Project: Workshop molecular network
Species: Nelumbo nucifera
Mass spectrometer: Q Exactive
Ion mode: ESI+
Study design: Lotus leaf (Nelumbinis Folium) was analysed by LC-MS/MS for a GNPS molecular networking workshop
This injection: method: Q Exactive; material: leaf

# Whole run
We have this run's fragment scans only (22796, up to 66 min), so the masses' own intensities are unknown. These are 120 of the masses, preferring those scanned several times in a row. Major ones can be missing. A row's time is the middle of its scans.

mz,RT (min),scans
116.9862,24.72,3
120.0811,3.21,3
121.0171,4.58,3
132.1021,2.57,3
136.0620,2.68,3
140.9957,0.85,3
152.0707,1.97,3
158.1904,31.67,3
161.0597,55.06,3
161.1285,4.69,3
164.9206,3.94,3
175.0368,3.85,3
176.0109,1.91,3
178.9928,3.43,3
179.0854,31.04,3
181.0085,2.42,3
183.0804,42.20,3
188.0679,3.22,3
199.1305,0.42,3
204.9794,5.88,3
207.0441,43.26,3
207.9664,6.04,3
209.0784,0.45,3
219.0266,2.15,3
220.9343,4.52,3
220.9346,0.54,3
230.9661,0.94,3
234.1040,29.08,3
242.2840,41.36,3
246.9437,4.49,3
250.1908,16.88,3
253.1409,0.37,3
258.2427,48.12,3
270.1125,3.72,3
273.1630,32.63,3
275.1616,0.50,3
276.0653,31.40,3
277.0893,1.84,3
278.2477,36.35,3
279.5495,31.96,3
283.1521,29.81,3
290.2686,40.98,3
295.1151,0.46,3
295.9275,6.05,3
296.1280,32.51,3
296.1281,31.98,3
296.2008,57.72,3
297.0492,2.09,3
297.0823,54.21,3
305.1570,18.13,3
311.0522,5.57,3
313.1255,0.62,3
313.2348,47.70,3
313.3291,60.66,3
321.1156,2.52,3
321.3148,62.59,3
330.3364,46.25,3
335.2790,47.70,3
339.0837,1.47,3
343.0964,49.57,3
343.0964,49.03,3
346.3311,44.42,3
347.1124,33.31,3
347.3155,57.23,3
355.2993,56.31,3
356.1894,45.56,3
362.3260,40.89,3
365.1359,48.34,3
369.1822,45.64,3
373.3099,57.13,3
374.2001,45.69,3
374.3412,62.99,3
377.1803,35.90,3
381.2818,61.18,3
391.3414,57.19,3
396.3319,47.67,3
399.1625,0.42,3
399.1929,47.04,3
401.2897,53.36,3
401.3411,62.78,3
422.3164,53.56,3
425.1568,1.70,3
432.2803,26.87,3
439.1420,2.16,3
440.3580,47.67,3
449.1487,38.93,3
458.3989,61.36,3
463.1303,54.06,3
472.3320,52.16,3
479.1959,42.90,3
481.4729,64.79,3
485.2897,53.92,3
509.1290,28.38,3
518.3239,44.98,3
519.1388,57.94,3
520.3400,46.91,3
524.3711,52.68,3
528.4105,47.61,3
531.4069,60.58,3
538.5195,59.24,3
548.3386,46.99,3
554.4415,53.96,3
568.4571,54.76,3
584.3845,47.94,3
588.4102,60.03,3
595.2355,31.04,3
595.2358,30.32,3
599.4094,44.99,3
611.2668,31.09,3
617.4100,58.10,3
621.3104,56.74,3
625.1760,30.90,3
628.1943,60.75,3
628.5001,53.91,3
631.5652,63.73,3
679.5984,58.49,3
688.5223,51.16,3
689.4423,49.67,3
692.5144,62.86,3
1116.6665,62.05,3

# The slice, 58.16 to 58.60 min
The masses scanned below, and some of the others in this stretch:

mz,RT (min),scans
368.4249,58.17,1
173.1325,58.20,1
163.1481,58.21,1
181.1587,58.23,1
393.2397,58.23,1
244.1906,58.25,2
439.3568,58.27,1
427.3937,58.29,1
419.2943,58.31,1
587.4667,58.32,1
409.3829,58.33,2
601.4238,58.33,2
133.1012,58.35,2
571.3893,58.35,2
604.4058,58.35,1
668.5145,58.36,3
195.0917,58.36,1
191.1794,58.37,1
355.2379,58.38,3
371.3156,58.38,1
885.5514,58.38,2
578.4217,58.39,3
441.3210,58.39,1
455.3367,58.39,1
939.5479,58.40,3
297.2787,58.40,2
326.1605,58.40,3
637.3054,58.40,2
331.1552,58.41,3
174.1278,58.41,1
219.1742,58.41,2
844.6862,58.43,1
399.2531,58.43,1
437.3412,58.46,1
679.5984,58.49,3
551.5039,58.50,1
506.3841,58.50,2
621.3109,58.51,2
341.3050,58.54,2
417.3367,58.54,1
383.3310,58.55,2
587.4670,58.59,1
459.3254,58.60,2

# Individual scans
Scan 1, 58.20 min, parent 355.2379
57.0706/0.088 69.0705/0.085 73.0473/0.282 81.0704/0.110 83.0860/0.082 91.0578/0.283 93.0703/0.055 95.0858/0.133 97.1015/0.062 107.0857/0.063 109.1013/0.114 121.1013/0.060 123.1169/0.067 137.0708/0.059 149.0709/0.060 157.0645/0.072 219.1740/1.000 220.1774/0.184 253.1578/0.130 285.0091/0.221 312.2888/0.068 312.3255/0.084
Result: Ion C22H31N2O2+, likely [M+H]+ of C22H30N2O2; structure open.
Peak assignments: 219.1740 C15H23O+; 157.0645 C11H9O+; 149.0709 C8H9N2O+; 137.0708 C7H9N2O+; 123.1169 C9H15+; 121.1013 C9H13+; 109.1013 C8H13+; 107.0857 C8H11+; 97.1015 C7H13+; 95.0858 C7H11+; 93.0703 C7H9+; 83.0860 C6H11+; 81.0704 C6H9+; 69.0705 C5H9+; 57.0706 C4H9+
Candidates for C22H30N2O2 [M+H]+, with the chance of each: 1-[(3,5-ditert-butyl-4-hydroxyphenyl)methyl]-3-phenylurea, CC(C)(C)c1cc(CNC(=O)Nc2ccccc2)cc(C(C)(C)C)c1O, p=0.24; other, p=0.76

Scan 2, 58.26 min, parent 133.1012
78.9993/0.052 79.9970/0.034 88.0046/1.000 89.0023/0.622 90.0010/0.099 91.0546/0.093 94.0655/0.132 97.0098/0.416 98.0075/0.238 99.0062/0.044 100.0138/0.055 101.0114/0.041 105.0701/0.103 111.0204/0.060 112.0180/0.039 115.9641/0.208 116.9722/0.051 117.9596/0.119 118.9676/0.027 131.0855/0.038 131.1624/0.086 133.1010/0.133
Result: Best ion formula, uncertain: C10H13+. Possibly formed in the source. Some main peaks are unassigned, so the spectrum may be mixed.

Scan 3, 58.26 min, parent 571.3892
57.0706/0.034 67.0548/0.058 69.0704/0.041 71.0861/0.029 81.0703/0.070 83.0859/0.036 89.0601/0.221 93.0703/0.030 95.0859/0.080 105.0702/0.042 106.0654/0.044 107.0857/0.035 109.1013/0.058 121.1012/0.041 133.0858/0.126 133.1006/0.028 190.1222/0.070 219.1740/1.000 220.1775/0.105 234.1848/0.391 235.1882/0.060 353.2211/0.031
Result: Low-mass fragments fit 133.0858 C6H13O3+, 109.1013 C8H13+, 95.0859 C7H11+, 89.0601 C4H9O2+, 81.0703 C6H9+. No formula scored well. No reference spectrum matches.

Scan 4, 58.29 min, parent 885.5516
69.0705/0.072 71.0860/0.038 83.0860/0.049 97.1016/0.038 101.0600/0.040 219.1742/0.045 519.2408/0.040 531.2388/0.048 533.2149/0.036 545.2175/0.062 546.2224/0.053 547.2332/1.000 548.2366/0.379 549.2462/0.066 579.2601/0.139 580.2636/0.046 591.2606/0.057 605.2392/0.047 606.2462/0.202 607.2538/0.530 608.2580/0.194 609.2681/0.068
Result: Best ion formula, uncertain: C55H73N4O6+.
Peak assignments: 607.2538 C35H35N4O6+; 606.2462 C35H34N4O6+•; 605.2392 C35H33N4O6+; 591.2606 C35H35N4O5+; 579.2601 C34H35N4O5+; 547.2332 C33H31N4O4+; 545.2175 C33H29N4O4+; 531.2388 C33H31N4O3+; 219.1742 C15H23O+; 83.0860 C6H11+; 69.0705 C5H9+
Candidates for C55H72N4O6 [M+H]+, with the chance of each: Pheophytin-b, C=Cc1c(C)c2cc3nc(c4c5[nH]c(cc6nc(cc1[nH]2)C(C=O)=C6CC)c(C)c5C(=O)C4C(=O)OC)C(CCC(=O)OCC=C(C)CCCC(C)CCCC(C)CCCC(C)C)C3C, p=0.33; other, p=0.67

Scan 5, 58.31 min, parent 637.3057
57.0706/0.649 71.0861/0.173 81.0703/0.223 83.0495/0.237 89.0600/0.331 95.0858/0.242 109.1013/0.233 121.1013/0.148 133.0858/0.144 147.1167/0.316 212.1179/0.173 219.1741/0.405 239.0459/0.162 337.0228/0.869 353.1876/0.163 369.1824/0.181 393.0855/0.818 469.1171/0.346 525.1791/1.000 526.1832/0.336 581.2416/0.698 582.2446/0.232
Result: Low-mass fragments fit 147.1167 C11H15+, 133.0858 C6H13O3+, 121.1013 C9H13+, 109.1013 C8H13+, 95.0858 C7H11+, 89.0600 C4H9O2+, 83.0495 C5H7O+, 81.0703 C6H9+, 71.0861 C5H11+. No formula scored well. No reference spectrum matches.

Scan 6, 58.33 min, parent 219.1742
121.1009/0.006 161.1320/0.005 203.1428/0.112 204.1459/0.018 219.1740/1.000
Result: Ion formula C15H23O+; adduct and structure open. Possibly formed in the source.
Peak assignments: 219.1740 precursor; 203.1428 C14H19O+; 161.1320 C12H17+; 121.1009 C9H13+

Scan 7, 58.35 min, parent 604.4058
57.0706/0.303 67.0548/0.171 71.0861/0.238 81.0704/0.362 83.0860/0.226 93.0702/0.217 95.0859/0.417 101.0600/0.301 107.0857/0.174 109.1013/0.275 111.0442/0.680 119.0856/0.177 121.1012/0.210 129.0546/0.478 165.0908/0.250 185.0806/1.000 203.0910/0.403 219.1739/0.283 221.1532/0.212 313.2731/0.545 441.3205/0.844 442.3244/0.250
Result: Best ion formula, uncertain: C31H58NO10+.
Peak assignments: 441.3205 C25H45O6+; 313.2731 C19H37O3+; 221.1532 C14H21O2+; 219.1739 C15H23O+; 203.0910 C9H15O5+; 185.0806 C9H13O4+; 165.0908 C10H13O2+; 129.0546 C6H9O3+; 121.1012 C9H13+; 119.0856 C9H11+; 111.0442 C6H7O2+; 109.1013 C8H13+; 107.0857 C8H11+; 101.0600 C5H9O2+; 95.0859 C7H11+; 93.0702 C7H9+; 83.0860 C6H11+; 81.0704 C6H9+; 71.0861 C5H11+; 67.0548 C5H7+; 57.0706 C4H9+

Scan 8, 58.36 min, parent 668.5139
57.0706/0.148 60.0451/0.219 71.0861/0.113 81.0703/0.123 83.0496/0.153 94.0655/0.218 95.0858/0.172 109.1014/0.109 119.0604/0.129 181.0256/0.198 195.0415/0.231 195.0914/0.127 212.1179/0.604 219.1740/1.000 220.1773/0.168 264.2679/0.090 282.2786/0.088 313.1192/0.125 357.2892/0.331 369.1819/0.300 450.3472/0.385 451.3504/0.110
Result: Low-mass fragments fit 119.0604 C7H7N2+, 109.1014 C8H13+, 95.0858 C7H11+, 94.0655 C6H8N+, 83.0496 C5H7O+, 81.0703 C6H9+. No formula scored well. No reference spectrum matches.

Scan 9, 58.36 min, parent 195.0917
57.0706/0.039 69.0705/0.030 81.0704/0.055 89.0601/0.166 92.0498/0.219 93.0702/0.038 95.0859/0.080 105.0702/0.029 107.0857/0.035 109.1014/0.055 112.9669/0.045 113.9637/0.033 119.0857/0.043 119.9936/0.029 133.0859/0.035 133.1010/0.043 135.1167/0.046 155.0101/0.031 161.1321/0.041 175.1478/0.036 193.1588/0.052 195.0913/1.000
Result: Best ion formula, uncertain: C13H11N2+. Possibly formed in the source.

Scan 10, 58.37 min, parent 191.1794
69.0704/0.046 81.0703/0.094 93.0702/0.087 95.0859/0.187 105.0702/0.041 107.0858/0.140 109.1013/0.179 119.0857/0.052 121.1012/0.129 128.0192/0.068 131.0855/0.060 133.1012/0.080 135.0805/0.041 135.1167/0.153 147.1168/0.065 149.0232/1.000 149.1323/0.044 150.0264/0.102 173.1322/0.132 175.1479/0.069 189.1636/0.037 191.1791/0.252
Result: Ion formula C14H23+; adduct and structure open.

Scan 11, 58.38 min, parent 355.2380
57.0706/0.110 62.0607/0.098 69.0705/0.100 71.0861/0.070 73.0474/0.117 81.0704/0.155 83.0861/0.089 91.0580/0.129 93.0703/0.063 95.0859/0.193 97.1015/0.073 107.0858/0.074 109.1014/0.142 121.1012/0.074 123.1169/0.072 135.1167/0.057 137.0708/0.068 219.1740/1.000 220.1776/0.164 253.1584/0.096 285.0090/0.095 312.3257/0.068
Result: Ion C22H31N2O2+, likely [M+H]+ of C22H30N2O2; structure open. This scan alone may not settle the call.
Peak assignments: 253.1584 C18H21O+; 219.1740 C15H23O+; 137.0708 C7H9N2O+; 135.1167 C10H15+; 123.1169 C9H15+; 121.1012 C9H13+; 109.1014 C8H13+; 107.0858 C8H11+; 97.1015 C7H13+; 95.0859 C7H11+; 93.0703 C7H9+; 83.0861 C6H11+; 81.0704 C6H9+; 71.0861 C5H11+; 69.0705 C5H9+; 62.0607 C2H8NO+; 57.0706 C4H9+
Candidates for C22H30N2O2 [M+H]+, with the chance of each: 1-[(3,5-ditert-butyl-4-hydroxyphenyl)methyl]-3-phenylurea, CC(C)(C)c1cc(CNC(=O)Nc2ccccc2)cc(C(C)(C)C)c1O, p=0.26; other, p=0.74

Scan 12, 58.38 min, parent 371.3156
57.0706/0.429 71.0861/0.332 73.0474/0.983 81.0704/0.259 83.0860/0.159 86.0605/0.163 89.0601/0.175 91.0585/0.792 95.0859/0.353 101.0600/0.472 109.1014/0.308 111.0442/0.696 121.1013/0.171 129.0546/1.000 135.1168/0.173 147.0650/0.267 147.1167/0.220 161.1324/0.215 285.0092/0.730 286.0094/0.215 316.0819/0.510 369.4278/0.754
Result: Ion formula C22H43O4+; adduct and structure open.
Peak assignments: 161.1324 C12H17+; 147.1167 C11H15+; 147.0650 C6H11O4+; 135.1168 C10H15+; 129.0546 C6H9O3+; 121.1013 C9H13+; 111.0442 C6H7O2+; 109.1014 C8H13+; 101.0600 C5H9O2+; 95.0859 C7H11+; 83.0860 C6H11+; 81.0704 C6H9+; 71.0861 C5H11+; 57.0706 C4H9+

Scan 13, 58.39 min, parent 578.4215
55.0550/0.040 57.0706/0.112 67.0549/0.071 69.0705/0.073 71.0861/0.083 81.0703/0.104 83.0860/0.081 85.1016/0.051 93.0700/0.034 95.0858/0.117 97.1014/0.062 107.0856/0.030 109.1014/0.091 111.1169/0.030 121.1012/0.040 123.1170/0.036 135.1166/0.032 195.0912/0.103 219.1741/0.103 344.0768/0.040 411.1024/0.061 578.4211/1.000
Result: Low-mass fragments fit 135.1166 C10H15+, 123.1170 C9H15+, 121.1012 C9H13+, 111.1169 C8H15+, 109.1014 C8H13+, 107.0856 C8H11+, 97.1014 C7H13+, 95.0858 C7H11+, 93.0700 C7H9+, 85.1016 C6H13+, 83.0860 C6H11+, 81.0703 C6H9+, 71.0861 C5H11+. No formula scored well. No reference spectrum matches.

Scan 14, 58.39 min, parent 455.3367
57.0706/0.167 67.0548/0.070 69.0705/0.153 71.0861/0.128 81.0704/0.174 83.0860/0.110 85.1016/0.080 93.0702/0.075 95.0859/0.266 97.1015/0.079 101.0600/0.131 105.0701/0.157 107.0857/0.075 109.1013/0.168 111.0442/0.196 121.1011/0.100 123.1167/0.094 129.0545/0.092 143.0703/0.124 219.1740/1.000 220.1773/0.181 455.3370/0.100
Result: Formula candidates: C26H47O6+ 0.87. If right, neutral C26H46O6, [M+H]+. If C26H47O6+: assigned ions: 219.1740 C15H23O+, 143.0703 C7H11O3+, 129.0545 C6H9O3+, 123.1167 C9H15+, 121.1011 C9H13+, 111.0442 C6H7O2+, 109.1013 C8H13+, 107.0857 C8H11+, 105.0701 C8H9+, 101.0600 C5H9O2+, 97.1015 C7H13+, 95.0859 C7H11+, 93.0702 C7H9+, 85.1016 C6H13+, 83.0860 C6H11+, 81.0704 C6H9+, 71.0861 C5H11+, 69.0705 C5H9+, 67.0548 C5H7+, 57.0706 C4H9+. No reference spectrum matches.

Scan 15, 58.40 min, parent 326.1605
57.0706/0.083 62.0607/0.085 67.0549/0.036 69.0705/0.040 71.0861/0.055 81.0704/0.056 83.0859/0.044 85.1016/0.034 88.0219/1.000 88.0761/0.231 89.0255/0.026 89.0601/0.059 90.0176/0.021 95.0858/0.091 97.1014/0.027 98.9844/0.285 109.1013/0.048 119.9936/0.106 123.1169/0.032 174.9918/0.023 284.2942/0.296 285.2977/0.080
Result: Ion C17H28NOS2+, likely [M+H]+ of C17H27NOS2; structure open.
Peak assignments: 119.9936 C3H6NS2+; 109.1013 C8H13+; 95.0858 C7H11+; 88.0761 C4H10NO+; 88.0219 C3H6NS+; 83.0859 C6H11+; 81.0704 C6H9+; 71.0861 C5H11+; 69.0705 C5H9+; 62.0607 C2H8NO+; 57.0706 C4H9+
Candidates for C17H27NOS2 [M+H]+, with the chance of each: CN(C)C(=S)Sc1cc(C(C)(C)C)c(O)c(C(C)(C)C)c1, p=0.58; other, p=0.42

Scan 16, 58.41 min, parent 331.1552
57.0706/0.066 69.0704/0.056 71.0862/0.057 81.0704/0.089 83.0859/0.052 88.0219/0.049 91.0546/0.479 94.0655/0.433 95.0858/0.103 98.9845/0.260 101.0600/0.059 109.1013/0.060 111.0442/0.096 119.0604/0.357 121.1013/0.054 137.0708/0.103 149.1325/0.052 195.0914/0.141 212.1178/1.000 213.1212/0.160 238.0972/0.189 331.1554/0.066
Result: Best ion formula, uncertain: C20H19N4O+. Class: Benzene and substituted derivatives.
Peak assignments: 331.1554 precursor; 238.0972 C14H12N3O+; 212.1178 C13H14N3+; 195.0914 C13H11N2+; 137.0708 C7H9N2O+; 121.1013 C9H13+; 119.0604 C7H7N2+; 109.1013 C8H13+; 95.0858 C7H11+; 94.0655 C6H8N+; 91.0546 C7H7+; 83.0859 C6H11+; 81.0704 C6H9+; 71.0862 C5H11+; 69.0704 C5H9+; 57.0706 C4H9+
Candidates for C20H18N4O [M+H]+, with the chance of each: 1-(N,N'-diphenylcarbamimidoyl)-3-phenylurea, O=C(NC(=Nc1ccccc1)Nc1ccccc1)Nc1ccccc1, p=0.33; other, p=0.67

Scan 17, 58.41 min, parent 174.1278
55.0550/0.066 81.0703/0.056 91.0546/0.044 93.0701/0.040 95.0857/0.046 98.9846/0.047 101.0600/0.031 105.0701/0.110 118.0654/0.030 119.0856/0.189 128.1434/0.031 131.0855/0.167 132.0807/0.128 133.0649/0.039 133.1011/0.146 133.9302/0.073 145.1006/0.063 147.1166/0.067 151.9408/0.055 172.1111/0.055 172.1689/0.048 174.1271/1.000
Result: Ion formula C12H16N+; adduct and structure open.
Peak assignments: 174.1271 precursor; 147.1166 C11H15+; 145.1006 C11H13+; 133.1011 C10H13+; 132.0807 C9H10N+; 131.0855 C10H11+; 119.0856 C9H11+; 118.0654 C8H8N+; 105.0701 C8H9+; 95.0857 C7H11+; 93.0701 C7H9+; 91.0546 C7H7+; 81.0703 C6H9+; 55.0550 C4H7+

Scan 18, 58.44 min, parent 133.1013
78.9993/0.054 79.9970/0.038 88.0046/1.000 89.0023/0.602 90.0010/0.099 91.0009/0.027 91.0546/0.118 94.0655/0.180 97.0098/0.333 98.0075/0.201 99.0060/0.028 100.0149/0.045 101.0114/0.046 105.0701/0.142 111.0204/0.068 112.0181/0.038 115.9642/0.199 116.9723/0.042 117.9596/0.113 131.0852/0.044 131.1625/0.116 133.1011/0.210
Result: Ion formula C10H13+; adduct and structure open. Possibly formed in the source. Some main peaks are unassigned, so the spectrum may be mixed.

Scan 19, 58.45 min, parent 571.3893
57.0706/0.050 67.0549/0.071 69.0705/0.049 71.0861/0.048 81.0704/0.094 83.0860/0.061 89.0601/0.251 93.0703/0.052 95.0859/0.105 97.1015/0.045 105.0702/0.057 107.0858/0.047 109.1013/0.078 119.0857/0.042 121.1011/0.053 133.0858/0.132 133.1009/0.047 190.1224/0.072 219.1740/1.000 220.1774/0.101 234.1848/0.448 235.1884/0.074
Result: Low-mass fragments fit 133.0858 C6H13O3+, 121.1011 C9H13+, 109.1013 C8H13+, 105.0702 C8H9+, 95.0859 C7H11+, 93.0703 C7H9+, 89.0601 C4H9O2+, 83.0860 C6H11+, 81.0704 C6H9+. No formula scored well. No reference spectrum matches.

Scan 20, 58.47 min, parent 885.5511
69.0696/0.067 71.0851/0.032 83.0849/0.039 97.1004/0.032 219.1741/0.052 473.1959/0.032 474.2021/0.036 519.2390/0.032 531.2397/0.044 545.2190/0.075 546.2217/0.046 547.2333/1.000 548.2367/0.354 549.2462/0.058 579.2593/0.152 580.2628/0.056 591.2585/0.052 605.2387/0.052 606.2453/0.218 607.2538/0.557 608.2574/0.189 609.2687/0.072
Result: Best ion formula, uncertain: C55H73N4O6+.

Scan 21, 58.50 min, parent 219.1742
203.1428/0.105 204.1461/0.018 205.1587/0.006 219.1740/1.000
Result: Ion C15H23O+, likely [M+H]+ of C15H22O; structure open.
Peak assignments: 219.1740 precursor; 205.1587 C14H21O+; 203.1428 C14H19O+

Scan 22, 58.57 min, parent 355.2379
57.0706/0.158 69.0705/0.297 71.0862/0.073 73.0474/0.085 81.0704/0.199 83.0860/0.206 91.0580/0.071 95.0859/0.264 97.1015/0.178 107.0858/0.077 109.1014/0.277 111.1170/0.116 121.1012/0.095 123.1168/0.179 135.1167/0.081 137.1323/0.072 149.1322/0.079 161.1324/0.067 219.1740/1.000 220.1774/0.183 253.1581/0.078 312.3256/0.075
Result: Ion C22H31N2O2+, likely [M+H]+ of C22H30N2O2; structure open.
Peak assignments: 253.1581 C18H21O+; 219.1740 C15H23O+; 161.1324 C12H17+; 149.1322 C11H17+; 137.1323 C10H17+; 135.1167 C10H15+; 123.1168 C9H15+; 121.1012 C9H13+; 111.1170 C8H15+; 109.1014 C8H13+; 107.0858 C8H11+; 97.1015 C7H13+; 95.0859 C7H11+; 83.0860 C6H11+; 81.0704 C6H9+; 71.0862 C5H11+; 69.0705 C5H9+; 57.0706 C4H9+

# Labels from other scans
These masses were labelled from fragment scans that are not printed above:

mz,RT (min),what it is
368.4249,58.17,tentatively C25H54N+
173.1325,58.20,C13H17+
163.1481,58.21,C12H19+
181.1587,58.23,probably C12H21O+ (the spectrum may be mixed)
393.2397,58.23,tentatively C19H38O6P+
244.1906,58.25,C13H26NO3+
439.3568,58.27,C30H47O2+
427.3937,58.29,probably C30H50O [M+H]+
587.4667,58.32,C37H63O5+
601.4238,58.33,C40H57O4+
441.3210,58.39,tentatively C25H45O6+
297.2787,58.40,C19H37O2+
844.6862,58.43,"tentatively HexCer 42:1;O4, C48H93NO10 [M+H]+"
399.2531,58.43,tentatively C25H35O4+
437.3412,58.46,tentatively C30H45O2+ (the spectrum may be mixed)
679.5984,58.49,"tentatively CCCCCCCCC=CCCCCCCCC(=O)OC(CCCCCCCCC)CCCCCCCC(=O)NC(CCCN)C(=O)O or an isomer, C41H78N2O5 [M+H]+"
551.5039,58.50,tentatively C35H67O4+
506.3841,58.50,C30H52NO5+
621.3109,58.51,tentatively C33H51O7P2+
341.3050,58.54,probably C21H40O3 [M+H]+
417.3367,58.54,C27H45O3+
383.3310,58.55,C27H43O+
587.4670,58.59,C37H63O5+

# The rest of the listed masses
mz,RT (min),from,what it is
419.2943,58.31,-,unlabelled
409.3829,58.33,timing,probably [M+H-H2O]+ of the molecule that gives 427.3937 (C30H50O)
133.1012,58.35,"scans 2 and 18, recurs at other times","tentatively C10H13+ (the spectrum may be mixed) (perhaps background, or a peak's tail)"
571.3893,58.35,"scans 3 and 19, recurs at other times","unlabelled (perhaps background, or a peak's tail)"
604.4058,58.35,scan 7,tentatively C31H58NO10+
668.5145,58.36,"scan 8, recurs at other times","unlabelled (perhaps background, or a peak's tail)"
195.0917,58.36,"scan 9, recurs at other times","tentatively C13H11N2+ (perhaps background, or a peak's tail)"
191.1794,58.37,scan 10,probably C14H23+
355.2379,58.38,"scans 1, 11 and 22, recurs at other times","probably C22H30N2O2 [M+H]+ (perhaps background, or a peak's tail)"
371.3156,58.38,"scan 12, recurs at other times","C22H43O4+ (perhaps background, or a peak's tail)"
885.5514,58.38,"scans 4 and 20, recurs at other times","tentatively C55H73N4O6+ (perhaps background, or a peak's tail)"
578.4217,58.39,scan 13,unlabelled
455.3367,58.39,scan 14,unlabelled
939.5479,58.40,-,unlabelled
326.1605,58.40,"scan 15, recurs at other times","probably C17H27NOS2 [M+H]+ (perhaps background, or a peak's tail)"
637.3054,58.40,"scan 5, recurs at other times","unlabelled (perhaps background, or a peak's tail)"
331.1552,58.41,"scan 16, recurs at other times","tentatively C20H19N4O+ (perhaps background, or a peak's tail)"
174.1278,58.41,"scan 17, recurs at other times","C12H16N+ (perhaps background, or a peak's tail)"
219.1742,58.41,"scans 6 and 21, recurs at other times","probably C15H22O [M+H]+ (perhaps background, or a peak's tail)"
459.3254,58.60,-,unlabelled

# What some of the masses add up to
- At 58.29 min, 2 masses probably come from one molecule, C30H50O: 427.3937 [M+H]+ and 409.3829 [M+H-H2O]+.